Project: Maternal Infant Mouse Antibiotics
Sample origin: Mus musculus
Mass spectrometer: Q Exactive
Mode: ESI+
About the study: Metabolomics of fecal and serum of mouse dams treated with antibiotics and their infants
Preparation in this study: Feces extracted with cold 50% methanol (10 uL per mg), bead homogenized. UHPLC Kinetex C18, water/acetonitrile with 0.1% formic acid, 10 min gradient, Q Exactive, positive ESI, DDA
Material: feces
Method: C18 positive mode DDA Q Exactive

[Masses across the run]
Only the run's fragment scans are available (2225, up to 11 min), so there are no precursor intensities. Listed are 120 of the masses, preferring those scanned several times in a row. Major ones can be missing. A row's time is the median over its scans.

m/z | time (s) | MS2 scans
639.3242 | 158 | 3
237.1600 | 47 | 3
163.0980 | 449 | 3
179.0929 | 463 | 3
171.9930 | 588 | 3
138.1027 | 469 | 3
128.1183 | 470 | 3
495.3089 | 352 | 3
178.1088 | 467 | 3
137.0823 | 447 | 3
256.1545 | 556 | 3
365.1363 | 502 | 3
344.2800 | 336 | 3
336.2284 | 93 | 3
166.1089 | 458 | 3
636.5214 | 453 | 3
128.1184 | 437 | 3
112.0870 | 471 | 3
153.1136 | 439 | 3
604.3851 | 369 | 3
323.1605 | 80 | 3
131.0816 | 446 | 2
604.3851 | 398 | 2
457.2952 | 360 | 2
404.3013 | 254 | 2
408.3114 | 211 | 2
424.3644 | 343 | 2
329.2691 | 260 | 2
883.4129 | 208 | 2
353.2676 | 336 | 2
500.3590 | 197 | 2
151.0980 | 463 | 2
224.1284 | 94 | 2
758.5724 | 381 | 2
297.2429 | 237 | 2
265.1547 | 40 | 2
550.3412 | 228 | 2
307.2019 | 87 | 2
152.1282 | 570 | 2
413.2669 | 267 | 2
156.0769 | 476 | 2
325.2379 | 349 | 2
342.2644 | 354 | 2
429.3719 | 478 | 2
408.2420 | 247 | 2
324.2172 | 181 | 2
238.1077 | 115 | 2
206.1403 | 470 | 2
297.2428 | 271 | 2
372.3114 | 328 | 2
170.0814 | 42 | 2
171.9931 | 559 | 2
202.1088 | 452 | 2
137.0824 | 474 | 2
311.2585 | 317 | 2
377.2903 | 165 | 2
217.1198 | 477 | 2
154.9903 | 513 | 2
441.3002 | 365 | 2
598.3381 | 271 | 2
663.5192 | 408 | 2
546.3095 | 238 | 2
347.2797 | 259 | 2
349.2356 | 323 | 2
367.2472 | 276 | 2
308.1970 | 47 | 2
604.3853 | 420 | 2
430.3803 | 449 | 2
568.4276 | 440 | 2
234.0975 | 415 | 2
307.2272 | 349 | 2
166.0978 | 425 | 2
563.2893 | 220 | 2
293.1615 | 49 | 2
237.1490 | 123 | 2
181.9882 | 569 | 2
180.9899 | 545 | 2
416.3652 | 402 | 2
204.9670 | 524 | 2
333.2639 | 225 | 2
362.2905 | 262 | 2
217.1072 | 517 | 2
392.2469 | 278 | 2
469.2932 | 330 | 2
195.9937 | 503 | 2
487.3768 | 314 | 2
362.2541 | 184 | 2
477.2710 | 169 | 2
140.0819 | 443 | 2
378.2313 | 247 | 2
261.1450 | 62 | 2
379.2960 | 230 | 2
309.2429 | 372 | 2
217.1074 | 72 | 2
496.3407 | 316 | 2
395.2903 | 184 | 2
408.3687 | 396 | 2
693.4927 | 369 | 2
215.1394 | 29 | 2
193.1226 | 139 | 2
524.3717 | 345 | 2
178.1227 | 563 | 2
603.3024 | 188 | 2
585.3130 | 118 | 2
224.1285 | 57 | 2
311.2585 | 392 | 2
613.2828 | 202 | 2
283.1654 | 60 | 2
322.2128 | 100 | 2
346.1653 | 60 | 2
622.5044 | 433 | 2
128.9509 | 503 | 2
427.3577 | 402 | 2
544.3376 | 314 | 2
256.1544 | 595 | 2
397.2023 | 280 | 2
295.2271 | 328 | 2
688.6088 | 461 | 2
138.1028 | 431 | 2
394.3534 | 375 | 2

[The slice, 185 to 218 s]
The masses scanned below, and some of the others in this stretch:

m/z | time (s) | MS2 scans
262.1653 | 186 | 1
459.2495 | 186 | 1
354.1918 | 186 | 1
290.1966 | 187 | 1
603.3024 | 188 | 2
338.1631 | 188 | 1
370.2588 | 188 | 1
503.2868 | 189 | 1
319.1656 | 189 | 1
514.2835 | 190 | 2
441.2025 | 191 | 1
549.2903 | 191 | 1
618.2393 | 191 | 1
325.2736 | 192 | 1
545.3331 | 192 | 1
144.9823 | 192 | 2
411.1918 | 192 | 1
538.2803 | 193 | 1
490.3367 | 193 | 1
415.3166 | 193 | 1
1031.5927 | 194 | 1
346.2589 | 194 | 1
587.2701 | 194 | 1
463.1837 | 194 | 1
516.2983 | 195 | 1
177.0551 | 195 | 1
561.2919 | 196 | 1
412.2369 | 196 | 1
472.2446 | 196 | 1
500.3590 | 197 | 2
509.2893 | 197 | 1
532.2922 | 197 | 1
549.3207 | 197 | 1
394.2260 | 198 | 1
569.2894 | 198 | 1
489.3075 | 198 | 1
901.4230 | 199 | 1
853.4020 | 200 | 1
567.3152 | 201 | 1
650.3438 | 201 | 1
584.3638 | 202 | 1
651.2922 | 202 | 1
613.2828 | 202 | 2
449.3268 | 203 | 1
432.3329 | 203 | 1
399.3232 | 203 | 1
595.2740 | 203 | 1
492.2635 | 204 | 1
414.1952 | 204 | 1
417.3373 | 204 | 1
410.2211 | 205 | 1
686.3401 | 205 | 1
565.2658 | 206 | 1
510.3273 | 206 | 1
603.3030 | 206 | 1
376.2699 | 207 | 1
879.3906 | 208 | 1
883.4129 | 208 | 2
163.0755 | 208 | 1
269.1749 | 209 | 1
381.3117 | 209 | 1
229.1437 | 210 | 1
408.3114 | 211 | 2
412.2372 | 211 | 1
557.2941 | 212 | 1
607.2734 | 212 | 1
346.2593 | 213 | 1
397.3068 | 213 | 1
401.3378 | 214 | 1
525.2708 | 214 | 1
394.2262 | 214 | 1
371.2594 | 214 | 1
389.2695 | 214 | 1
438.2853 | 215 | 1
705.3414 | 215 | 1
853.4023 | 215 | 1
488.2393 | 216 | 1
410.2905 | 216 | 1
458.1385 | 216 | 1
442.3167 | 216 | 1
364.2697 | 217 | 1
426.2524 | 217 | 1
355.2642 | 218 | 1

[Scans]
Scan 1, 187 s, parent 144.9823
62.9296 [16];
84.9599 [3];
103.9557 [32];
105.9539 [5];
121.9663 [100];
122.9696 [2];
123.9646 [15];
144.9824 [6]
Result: Reads as inorganic or metal-containing ion.

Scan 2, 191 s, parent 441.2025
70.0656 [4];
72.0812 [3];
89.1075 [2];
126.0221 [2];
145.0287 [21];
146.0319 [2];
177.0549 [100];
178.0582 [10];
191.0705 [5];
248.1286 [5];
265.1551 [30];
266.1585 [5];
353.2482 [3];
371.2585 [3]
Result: [M+H]+ of C24H28N2O6. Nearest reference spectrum Diferuloyl putrescine, C(CCNC(=O)C=Cc1ccc(O)c(OC)c1)CNC(=O)C=Cc1ccc(O)c(OC)c1; the fit is partial, so an isomer is as likely.

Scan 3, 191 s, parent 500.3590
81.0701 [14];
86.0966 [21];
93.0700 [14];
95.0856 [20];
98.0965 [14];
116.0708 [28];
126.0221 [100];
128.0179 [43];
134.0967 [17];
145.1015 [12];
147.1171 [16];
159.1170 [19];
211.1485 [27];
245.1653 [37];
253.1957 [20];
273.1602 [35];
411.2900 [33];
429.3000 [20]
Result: Tentative composition C27H50NO7+.

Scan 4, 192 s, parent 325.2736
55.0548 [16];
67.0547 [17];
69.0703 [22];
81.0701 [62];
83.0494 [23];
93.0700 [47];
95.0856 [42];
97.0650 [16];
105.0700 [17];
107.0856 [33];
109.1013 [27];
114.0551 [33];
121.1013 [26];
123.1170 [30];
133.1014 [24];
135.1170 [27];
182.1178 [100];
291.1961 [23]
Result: C20H37O3+; most likely C20H36O3 as [M+H]+. No structure assigned.

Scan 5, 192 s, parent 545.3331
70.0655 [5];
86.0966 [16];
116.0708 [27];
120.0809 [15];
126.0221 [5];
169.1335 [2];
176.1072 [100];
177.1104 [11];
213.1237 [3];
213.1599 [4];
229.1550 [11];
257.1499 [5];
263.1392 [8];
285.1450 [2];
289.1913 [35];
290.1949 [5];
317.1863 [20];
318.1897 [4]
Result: C29H45N4O6+; most likely C29H44N4O6 as [M+H]+. No structure assigned.

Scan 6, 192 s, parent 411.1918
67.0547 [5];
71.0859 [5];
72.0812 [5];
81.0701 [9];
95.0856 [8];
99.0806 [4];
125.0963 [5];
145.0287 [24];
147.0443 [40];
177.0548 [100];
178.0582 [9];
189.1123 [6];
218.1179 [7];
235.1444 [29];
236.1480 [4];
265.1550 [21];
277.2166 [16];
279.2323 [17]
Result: Likely COc1cc(C=CC(=O)NCCCCNC(=O)C=Cc2ccc(O)cc2)ccc1O (C23H26N2O5, [M+H]+).
Structure candidates for C23H26N2O5 [M+H]+, most likely first: COc1cc(C=CC(=O)NCCCCNC(=O)C=Cc2ccc(O)cc2)ccc1O, p=71% | Coumaroyl feruloylputrescine, COc1cc(C=CC(=O)N(CCCCN)C(=O)C=Cc2ccc(O)cc2)ccc1O, p=4% | other, p=25%

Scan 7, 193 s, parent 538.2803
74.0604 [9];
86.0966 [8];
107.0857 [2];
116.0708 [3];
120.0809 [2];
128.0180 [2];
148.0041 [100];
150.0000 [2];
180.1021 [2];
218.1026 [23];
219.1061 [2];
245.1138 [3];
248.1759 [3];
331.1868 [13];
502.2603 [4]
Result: Tentative composition C26H45NNaO7S+. Another ion of the same compound would help confirm this.

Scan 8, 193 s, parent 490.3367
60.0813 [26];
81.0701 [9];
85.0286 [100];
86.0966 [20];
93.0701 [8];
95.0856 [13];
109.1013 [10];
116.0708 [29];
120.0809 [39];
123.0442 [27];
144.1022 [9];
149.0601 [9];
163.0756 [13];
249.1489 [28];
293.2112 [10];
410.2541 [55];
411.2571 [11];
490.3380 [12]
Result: Tentatively the lipid CAR 18:1;O4 (C25H47NO8, [M+H]+).

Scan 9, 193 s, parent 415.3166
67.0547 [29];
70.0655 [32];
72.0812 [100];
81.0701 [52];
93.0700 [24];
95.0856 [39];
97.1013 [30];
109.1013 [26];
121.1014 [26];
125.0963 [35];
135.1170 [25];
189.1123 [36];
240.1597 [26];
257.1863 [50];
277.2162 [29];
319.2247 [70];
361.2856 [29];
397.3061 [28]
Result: C22H43N2O5+; most likely C22H42N2O5 as [M+H]+. No structure assigned. This scan alone may not settle the call.

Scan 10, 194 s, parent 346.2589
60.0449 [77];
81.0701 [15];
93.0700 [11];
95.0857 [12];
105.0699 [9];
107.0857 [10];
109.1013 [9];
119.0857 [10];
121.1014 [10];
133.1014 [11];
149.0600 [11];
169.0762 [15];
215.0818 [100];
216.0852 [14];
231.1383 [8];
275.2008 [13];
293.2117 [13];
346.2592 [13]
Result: Tentative composition C18H36NO5+.

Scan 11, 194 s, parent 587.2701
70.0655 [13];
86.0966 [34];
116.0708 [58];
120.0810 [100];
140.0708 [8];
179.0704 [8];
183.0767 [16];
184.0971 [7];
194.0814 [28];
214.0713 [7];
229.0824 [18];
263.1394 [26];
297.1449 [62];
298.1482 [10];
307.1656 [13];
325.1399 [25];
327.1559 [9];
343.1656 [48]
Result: Low-mass fragments fit 140.0708 C7H10NO2+, 120.0810 C8H10N+, 116.0708 C5H10NO2+, 86.0966 C5H12N+, 70.0655 C4H8N+.

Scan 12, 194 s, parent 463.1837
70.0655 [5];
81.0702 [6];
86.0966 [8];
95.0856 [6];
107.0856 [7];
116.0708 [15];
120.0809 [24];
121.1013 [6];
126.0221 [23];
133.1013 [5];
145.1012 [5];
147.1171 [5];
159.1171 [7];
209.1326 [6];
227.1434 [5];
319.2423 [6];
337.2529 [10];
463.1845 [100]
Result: Appears at about the same time as scan 2, and together they fit one molecule, C24H28N2O6, as [M+H]+ there and [M+Na]+ here. [M+Na]+ of C24H28N2O6; a weak lead is Diferuloyl putrescine, COc1cc(C=CC(=O)NCCCCNC(=O)C=Cc2ccc(O)c(OC)c2)ccc1O or something close to it. Another ion of the same compound would help confirm this.

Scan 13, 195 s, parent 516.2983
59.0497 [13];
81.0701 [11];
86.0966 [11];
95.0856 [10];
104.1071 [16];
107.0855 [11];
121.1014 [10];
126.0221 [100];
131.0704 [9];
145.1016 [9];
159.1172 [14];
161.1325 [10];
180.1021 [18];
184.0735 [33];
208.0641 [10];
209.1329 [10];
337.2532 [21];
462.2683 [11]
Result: Ranked ion formulas (unconfirmed): C26H46NO7S+ 0.34. Low-mass fragments fit 159.1172 C12H15+, 107.0855 C8H11+, 104.1071 C5H14NO+, 81.0701 C6H9+, 59.0497 C3H7O+.

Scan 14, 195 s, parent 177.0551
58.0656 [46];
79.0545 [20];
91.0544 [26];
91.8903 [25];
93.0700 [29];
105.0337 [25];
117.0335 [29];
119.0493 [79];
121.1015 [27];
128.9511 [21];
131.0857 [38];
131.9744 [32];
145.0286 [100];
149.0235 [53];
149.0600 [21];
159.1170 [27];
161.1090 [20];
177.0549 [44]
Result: Tentative composition C10H9O3+. Possibly formed in the source.

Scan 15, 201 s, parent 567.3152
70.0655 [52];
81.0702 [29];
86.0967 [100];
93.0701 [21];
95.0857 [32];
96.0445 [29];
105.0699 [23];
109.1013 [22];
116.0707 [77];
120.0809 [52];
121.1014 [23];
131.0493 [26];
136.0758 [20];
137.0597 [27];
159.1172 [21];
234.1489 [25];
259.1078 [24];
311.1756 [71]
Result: Tentative composition C29H44N4NaO6+. Another ion of the same compound would help confirm this.

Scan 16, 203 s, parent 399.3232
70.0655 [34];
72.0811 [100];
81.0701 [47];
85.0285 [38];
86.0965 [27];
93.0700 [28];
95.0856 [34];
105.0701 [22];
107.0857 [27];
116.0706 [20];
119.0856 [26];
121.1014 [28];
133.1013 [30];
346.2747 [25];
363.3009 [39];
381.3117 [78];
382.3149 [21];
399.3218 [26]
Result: C22H43N2O4+; most likely C22H42N2O4 as [M+H]+. No structure assigned.

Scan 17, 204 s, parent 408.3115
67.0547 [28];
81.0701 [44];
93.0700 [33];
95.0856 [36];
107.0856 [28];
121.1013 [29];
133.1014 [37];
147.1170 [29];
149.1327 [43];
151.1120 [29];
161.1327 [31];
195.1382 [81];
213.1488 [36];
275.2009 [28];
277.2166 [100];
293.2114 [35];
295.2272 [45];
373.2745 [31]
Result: Ion formula C24H42NO4+; adduct and structure open.

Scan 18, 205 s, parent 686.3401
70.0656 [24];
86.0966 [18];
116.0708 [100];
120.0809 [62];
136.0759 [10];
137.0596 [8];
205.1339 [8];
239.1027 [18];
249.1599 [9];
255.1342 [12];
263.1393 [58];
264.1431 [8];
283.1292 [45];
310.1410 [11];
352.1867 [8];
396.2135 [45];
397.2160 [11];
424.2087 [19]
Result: Ranked ion formulas (unconfirmed): C37H49N3NaO8+ 0.14. Low-mass fragments fit 136.0759 C8H10NO+, 120.0809 C8H10N+, 116.0708 C5H10NO2+, 86.0966 C5H12N+, 70.0656 C4H8N+.

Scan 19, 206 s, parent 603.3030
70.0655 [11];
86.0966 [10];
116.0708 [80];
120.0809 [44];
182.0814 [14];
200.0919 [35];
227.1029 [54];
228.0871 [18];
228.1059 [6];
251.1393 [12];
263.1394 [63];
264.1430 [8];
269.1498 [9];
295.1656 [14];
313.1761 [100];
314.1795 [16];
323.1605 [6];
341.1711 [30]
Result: C30H43N4O9+; most likely C30H42N4O9 as [M+H]+. No structure assigned.

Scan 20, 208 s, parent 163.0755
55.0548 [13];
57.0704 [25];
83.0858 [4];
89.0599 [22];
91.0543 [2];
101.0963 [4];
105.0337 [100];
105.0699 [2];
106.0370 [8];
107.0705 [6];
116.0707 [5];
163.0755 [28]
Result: Ion formula C10H11O2+; adduct and structure open.

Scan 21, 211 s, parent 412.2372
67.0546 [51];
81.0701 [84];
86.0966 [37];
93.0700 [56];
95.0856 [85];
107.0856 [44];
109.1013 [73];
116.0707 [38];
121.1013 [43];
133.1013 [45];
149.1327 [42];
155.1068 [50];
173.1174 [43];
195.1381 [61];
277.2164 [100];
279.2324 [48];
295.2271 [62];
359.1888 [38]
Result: Ion formula C18H38NO7S+; adduct and structure open. Another ion of the same compound would help confirm this.

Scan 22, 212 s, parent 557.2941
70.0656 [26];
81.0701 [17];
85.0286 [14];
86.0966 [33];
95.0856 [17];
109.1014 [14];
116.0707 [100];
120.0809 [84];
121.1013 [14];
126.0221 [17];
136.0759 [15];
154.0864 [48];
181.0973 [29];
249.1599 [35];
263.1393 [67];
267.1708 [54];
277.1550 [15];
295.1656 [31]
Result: Low-mass fragments fit 154.0864 C8H12NO2+, 120.0809 C8H10N+, 116.0707 C5H10NO2+, 86.0966 C5H12N+, 70.0656 C4H8N+.

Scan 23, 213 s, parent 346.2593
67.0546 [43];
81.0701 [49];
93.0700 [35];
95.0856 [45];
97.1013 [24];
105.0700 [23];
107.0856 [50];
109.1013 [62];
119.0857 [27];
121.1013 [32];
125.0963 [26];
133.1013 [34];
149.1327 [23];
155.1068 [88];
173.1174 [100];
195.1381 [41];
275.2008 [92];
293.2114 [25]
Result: C18H36NO5+; most likely C18H32O5 as [M+NH4]+. No structure assigned. Likely class: Fatty Acyls.

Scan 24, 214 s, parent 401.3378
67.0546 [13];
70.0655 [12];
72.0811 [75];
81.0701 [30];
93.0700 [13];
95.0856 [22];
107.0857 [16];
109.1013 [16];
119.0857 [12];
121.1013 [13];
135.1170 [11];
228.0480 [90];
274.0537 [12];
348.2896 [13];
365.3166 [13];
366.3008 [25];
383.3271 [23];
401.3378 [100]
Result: C22H45N2O4+; most likely C22H44N2O4 as [M+H]+. No structure assigned.

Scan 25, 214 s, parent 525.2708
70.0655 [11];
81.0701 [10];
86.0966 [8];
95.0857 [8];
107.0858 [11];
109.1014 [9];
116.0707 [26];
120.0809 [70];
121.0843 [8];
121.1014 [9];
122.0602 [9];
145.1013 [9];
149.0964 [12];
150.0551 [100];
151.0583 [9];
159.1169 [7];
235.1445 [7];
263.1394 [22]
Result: Tentative composition C28H37N4O6+. Another ion of the same compound would help confirm this.

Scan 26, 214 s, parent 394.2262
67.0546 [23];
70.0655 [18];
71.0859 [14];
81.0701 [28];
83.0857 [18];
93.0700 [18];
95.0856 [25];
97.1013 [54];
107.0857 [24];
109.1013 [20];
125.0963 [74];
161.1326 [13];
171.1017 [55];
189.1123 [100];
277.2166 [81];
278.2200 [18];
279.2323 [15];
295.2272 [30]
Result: C18H36NO6S+; most likely C18H32O6S as [M+NH4]+. No structure assigned. This scan alone may not settle the call.

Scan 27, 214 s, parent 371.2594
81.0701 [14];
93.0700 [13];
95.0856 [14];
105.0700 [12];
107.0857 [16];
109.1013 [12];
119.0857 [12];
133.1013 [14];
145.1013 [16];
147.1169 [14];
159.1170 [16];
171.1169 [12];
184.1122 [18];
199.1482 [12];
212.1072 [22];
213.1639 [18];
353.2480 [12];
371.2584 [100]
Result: Ion formula C24H35O3+; adduct and structure open. This scan alone may not settle the call.
Structure candidates for C24H38O5 [M+H-2H2O]+, most likely first: 3alpha,7alpha-Dihydroxy-22-oxo-5beta-cholan-24-oic Acid, CC(C(=O)CC(=O)O)C1CCC2C3C(O)CC4CC(O)CCC4(C)C3CCC12C, p=33% | other, p=67%

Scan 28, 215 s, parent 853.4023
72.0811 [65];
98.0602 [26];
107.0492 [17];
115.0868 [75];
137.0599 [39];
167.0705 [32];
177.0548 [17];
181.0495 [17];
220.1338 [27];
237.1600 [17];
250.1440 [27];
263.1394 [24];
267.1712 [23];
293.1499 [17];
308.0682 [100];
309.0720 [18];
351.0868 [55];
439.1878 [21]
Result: Low-mass fragments fit 167.0705 C9H11O3+, 137.0599 C8H9O2+, 115.0868 C5H11N2O+, 98.0602 C5H8NO+, 72.0811 C4H10N+.

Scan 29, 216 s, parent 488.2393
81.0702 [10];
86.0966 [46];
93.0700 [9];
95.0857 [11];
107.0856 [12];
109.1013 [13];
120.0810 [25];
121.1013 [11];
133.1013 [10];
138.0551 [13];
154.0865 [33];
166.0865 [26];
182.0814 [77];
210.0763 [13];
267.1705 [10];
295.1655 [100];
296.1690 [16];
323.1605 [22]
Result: Tentative composition C25H34N3O7+.

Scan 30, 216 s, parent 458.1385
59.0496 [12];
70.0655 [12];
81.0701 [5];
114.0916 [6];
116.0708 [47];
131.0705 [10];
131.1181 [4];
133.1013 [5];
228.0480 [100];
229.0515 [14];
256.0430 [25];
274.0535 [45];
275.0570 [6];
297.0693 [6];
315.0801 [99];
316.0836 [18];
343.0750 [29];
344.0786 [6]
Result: Tentative composition C22H24N3O6S+. Another ion of the same compound would help confirm this.

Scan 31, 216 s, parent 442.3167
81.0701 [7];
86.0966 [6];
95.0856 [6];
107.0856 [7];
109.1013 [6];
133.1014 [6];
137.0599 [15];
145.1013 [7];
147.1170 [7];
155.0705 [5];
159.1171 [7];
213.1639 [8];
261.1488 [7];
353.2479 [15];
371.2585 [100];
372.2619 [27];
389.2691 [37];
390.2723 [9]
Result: [M+NH4]+ of C24H40O6; a weak lead is alpha-Phocaecholic acid, CC(CC(O)C(=O)O)C1CCC2C3C(O)CC4CC(O)CCC4(C)C3CC(O)C12C or something close to it.
Structure candidates for C24H40O6 [M+NH4]+, most likely first: alpha-Phocaecholic acid, CC(CC(O)C(=O)O)C1CCC2C3C(O)CC4CC(O)CCC4(C)C3CC(O)C12C, p=30% | CC(CC(O)C(=O)O)C1CC(O)C2C3C(O)CC4CC(O)CCC4(C)C3CCC12C, p=11% | 1b,3a,7b-Trihydroxy-5b-cholanoic acid, CC12CCC3C(C(O)CC4CC(O)CC(O)C43C)C1CCC2C(O)CCCC(=O)O, p=8% | CC(CCC(=O)O)C1CCC2C3C(O)CC4CC(O)CCC4(CO)C3CC(O)C12C, p=4% | CC(CCC(=O)O)C1(O)CCC2C3C(O)CC4CC(O)CCC4(C)C3CC(O)C21C, p=3% | other, p=44%

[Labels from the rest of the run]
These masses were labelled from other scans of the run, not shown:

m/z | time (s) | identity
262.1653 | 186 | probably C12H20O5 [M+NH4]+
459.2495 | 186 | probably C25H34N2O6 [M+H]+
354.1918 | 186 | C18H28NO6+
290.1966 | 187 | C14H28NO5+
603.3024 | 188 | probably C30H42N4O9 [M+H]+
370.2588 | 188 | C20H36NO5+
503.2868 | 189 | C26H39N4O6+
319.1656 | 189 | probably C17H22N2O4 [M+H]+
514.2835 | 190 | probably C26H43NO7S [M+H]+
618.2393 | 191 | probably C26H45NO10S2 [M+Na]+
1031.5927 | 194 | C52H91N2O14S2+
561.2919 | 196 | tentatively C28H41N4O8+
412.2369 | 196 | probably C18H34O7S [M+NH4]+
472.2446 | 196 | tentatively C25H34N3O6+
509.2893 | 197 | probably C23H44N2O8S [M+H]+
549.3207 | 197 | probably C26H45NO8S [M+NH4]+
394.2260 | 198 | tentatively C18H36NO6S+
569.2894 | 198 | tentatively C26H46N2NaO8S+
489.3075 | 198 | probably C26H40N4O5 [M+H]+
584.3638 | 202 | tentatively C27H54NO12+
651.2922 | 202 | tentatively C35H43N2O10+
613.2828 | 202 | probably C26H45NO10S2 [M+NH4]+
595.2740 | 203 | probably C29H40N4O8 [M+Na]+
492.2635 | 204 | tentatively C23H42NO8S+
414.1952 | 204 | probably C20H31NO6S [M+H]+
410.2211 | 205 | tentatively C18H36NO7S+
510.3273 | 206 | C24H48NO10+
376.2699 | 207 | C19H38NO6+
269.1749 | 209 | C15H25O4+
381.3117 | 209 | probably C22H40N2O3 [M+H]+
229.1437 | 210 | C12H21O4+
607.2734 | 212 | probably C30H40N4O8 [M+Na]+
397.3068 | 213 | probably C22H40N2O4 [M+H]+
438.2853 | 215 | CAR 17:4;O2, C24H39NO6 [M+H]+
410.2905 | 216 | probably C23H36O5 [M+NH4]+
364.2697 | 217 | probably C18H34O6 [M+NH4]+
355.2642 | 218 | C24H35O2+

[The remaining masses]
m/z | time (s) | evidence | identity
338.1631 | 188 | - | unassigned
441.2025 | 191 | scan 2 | tentatively Diferuloyl putrescine or an isomer, C24H28N2O6 [M+H]+
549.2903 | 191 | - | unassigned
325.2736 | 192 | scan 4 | probably C20H36O3 [M+H]+
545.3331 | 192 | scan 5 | probably C29H44N4O6 [M+H]+
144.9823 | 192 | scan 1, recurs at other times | probably an inorganic or metal-containing ion (perhaps background, or a peak's tail)
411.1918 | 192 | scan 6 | likely COc1cc(C=CC(=O)NCCCCNC(=O)C=Cc2ccc(O)cc2)ccc1O, C23H26N2O5 [M+H]+
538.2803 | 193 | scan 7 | tentatively C26H45NNaO7S+
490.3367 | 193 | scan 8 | tentatively CAR 18:1;O4, C25H47NO8 [M+H]+
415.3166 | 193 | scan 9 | probably C22H42N2O5 [M+H]+
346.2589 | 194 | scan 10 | tentatively C18H36NO5+
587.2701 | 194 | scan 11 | unassigned
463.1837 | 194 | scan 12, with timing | probably [M+Na]+ of the molecule that gives 441.2025 (tentatively Diferuloyl putrescine or an isomer)
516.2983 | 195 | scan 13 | unassigned
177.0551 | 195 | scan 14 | tentatively C10H9O3+
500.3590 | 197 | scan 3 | tentatively C27H50NO7+
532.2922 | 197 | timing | probably [M+H]+ of the molecule that gives 549.3207 (C26H45NO8S)
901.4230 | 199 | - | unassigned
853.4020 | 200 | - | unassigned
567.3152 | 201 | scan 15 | tentatively C29H44N4NaO6+
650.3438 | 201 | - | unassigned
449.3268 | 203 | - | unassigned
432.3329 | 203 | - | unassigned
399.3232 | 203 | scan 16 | probably C22H42N2O4 [M+H]+
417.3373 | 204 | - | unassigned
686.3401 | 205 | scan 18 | unassigned
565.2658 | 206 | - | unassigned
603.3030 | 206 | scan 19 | probably C30H42N4O9 [M+H]+
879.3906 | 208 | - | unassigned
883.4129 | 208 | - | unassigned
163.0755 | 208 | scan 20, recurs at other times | C10H11O2+ (perhaps background, or a peak's tail)
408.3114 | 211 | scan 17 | C24H42NO4+
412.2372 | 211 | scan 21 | probably C18H38NO7S+
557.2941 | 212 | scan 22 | unassigned
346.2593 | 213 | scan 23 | probably C18H32O5 [M+NH4]+
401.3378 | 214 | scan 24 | probably C22H44N2O4 [M+H]+
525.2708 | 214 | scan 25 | tentatively C28H37N4O6+
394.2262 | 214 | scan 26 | probably C18H32O6S [M+NH4]+
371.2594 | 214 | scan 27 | probably C24H35O3+
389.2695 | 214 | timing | probably [M+H-2H2O]+ of the molecule that gives 442.3167 (tentatively alpha-Phocaecholic acid or an isomer)
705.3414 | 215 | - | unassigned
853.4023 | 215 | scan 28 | unassigned
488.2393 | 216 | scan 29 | tentatively C25H34N3O7+
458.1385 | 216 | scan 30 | tentatively C22H24N3O6S+
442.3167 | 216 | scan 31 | tentatively alpha-Phocaecholic acid or an isomer, C24H40O6 [M+NH4]+
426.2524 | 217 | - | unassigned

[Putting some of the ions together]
- At 191 s, 2 masses probably come from one molecule, tentatively Diferuloyl putrescine or an isomer (C24H28N2O6): 441.2025 [M+H]+ and 463.1837 [M+Na]+.
- At 197 s, 2 masses probably come from one molecule, C26H45NO8S: 549.3207 [M+NH4]+ and 532.2922 [M+H]+.
- At 216 s, 2 masses probably come from one molecule, tentatively alpha-Phocaecholic acid or an isomer (C24H40O6): 442.3167 [M+NH4]+ and 389.2695 [M+H-2H2O]+.